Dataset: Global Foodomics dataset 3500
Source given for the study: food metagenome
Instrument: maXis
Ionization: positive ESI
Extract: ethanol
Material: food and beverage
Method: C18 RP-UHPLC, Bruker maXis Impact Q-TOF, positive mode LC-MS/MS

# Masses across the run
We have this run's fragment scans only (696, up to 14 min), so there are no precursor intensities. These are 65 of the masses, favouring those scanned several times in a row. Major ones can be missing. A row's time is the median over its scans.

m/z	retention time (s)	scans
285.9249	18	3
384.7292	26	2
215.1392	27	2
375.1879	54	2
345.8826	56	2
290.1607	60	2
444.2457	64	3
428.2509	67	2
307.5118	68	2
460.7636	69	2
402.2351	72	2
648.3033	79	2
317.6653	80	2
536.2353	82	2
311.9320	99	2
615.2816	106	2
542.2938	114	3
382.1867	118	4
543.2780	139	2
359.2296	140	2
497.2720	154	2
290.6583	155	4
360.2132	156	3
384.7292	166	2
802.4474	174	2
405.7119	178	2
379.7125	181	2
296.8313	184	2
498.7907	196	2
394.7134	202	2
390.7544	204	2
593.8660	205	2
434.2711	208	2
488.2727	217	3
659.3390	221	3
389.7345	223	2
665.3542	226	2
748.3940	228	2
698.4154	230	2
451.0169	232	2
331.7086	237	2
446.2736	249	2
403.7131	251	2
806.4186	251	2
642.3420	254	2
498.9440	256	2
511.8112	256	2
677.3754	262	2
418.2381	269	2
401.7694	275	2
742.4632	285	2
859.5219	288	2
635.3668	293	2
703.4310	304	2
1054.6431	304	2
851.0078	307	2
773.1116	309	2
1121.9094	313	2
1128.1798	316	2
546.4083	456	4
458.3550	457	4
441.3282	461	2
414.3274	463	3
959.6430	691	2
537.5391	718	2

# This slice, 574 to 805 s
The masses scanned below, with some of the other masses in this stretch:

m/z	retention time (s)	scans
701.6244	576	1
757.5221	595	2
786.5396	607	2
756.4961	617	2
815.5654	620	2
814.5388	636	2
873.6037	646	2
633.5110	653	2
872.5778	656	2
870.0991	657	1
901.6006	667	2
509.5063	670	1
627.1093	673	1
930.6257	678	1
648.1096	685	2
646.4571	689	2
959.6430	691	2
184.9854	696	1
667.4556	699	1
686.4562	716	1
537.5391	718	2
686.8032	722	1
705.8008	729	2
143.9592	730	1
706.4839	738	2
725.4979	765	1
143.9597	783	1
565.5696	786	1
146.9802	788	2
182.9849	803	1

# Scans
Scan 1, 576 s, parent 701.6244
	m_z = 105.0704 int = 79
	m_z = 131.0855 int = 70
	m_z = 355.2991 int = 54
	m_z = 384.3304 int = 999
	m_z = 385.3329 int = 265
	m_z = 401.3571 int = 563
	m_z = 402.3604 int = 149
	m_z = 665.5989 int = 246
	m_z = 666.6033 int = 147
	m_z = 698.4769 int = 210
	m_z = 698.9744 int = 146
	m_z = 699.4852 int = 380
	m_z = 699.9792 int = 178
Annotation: Tentative composition C44H81N2O4+. A better scan would help confirm this. Much of the strong signal is not assigned to this ion.

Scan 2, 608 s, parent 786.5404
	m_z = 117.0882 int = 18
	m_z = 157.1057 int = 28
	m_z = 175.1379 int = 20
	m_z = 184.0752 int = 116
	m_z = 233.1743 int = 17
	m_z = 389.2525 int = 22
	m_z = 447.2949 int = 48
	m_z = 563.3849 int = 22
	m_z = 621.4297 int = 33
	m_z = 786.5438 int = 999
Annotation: Tentative composition C46H77NO7P+. A better scan would help confirm this.
Peak assignments:
- 184.0752 C12H10NO+
- 233.1743 C12H25O4+
- 563.3849 C33H56O5P+
- 786.5438 C46H77NO7P+ (precursor)

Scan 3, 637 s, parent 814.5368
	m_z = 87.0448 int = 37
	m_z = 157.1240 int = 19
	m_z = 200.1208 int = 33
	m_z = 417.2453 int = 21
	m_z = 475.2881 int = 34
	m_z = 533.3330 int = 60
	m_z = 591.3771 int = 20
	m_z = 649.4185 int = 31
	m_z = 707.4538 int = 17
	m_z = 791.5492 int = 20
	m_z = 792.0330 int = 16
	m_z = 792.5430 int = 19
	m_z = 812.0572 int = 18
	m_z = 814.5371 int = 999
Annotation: The ion is C47H77NO8P+. A better scan would help confirm this.

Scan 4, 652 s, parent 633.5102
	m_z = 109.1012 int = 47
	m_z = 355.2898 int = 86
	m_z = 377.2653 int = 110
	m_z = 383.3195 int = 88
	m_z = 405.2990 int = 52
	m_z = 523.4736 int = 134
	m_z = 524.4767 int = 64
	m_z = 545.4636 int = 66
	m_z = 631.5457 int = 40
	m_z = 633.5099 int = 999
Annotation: C37H70NaO6+; most likely C37H70O6 as [M+Na]+. No structure assigned.
Peak assignments:
- 109.1012 C8H13+
- 377.2653 C21H38NaO4+
- 405.2990 C23H42NaO4+
- 523.4736 C33H63O4+
- 633.5099 C37H70NaO6+ (precursor)

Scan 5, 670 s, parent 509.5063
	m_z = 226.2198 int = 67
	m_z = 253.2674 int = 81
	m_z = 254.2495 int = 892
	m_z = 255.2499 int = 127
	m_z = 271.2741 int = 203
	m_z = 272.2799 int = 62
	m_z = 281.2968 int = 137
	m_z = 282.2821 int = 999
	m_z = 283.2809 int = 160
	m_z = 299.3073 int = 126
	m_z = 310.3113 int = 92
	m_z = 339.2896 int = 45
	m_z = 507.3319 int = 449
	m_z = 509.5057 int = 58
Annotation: The ion is C32H65N2O2+. A better scan would help confirm this. Much of the strong signal is not assigned to this ion.

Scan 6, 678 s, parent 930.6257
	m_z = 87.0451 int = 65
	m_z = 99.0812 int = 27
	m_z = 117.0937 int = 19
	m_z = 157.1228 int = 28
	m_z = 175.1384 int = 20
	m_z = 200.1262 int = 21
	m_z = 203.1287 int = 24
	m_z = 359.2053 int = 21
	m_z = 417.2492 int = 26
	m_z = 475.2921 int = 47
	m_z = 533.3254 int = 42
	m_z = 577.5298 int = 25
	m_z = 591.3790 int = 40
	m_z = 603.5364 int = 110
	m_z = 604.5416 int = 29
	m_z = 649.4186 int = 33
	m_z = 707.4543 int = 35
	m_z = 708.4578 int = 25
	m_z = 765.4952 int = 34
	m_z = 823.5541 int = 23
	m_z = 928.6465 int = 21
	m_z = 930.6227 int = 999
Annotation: Low-mass fragments fit 157.1228 C9H17O2+, 99.0812 C6H11O+. Formula: undetermined. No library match.

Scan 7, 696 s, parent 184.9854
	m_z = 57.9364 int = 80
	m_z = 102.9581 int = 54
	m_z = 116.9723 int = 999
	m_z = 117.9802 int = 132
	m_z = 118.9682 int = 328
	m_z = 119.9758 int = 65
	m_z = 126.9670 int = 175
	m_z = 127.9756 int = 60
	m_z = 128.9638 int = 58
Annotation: Reads as inorganic or metal-containing ion.

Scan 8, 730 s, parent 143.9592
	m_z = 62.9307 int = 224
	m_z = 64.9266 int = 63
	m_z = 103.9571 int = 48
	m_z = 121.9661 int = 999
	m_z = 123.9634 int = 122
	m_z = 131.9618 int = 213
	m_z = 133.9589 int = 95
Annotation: Reads as inorganic or metal-containing ion.

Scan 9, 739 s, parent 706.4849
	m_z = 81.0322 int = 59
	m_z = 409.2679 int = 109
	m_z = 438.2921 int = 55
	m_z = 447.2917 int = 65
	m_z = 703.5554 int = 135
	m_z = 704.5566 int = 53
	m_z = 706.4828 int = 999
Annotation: Tentative composition C40H69NO7P+. A better scan would help confirm this.

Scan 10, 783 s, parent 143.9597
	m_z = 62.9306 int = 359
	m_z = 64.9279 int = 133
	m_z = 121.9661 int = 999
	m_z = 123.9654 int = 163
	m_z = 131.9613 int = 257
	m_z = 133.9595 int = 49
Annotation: Reads as inorganic or metal-containing ion.

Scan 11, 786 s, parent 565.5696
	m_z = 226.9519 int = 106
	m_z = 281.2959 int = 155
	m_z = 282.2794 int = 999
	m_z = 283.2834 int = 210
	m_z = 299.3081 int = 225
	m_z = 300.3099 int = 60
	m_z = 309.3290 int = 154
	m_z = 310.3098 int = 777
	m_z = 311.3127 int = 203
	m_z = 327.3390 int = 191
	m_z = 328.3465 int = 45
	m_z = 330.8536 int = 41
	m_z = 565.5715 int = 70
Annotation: Tentatively N-[2-(hexadecanoylamino)ethyl]octadecanamide, CCCCCCCCCCCCCCCCCC(=O)NCCNC(=O)CCCCCCCCCCCCCCC or a related isomer (C36H72N2O2, [M+H]+). A better scan would help confirm this.
Peak assignments:
- 281.2959 C18H37N2+
- 282.2794 C18H36NO+
- 310.3098 C20H40NO+
- 565.5715 C36H73N2O2+ (precursor)

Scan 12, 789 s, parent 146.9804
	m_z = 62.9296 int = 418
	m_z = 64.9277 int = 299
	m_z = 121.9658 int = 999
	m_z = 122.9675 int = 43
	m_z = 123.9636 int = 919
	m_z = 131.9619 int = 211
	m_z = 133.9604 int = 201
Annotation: Reads as inorganic or metal-containing ion.

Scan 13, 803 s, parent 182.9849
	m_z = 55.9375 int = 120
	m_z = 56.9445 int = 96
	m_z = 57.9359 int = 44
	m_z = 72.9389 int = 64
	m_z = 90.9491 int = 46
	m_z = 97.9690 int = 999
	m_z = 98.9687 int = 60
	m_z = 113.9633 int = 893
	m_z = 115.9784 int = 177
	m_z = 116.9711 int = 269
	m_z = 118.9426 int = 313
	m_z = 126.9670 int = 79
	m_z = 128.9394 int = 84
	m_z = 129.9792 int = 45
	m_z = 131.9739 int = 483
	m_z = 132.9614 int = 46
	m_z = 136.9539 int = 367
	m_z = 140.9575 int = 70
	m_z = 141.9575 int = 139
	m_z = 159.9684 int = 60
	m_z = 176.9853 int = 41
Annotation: Reads as inorganic or metal-containing ion.

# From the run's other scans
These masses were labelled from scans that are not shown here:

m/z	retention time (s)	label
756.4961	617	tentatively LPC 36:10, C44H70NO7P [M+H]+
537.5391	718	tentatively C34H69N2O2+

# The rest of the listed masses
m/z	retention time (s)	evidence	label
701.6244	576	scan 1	tentatively C44H81N2O4+ (the spectrum may be mixed)
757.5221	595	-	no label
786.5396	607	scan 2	tentatively C46H77NO7P+
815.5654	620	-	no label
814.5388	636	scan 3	probably C47H77NO8P+
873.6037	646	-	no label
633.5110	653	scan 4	probably C37H70O6 [M+Na]+
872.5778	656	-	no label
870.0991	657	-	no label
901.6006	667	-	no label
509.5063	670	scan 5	probably C32H65N2O2+ (the spectrum may be mixed)
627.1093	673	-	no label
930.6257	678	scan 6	no label
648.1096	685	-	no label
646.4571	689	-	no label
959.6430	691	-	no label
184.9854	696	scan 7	probably an inorganic or metal-containing ion
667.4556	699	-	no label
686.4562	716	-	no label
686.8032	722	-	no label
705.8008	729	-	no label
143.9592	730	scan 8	probably an inorganic or metal-containing ion
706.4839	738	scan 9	tentatively C40H69NO7P+
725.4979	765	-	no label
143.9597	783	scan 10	probably an inorganic or metal-containing ion
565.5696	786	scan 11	tentatively N-[2-(hexadecanoylamino)ethyl]octadecanamide or an isomer, C36H72N2O2 [M+H]+, usually a lab contaminant
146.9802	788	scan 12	probably an inorganic or metal-containing ion
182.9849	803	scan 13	probably an inorganic or metal-containing ion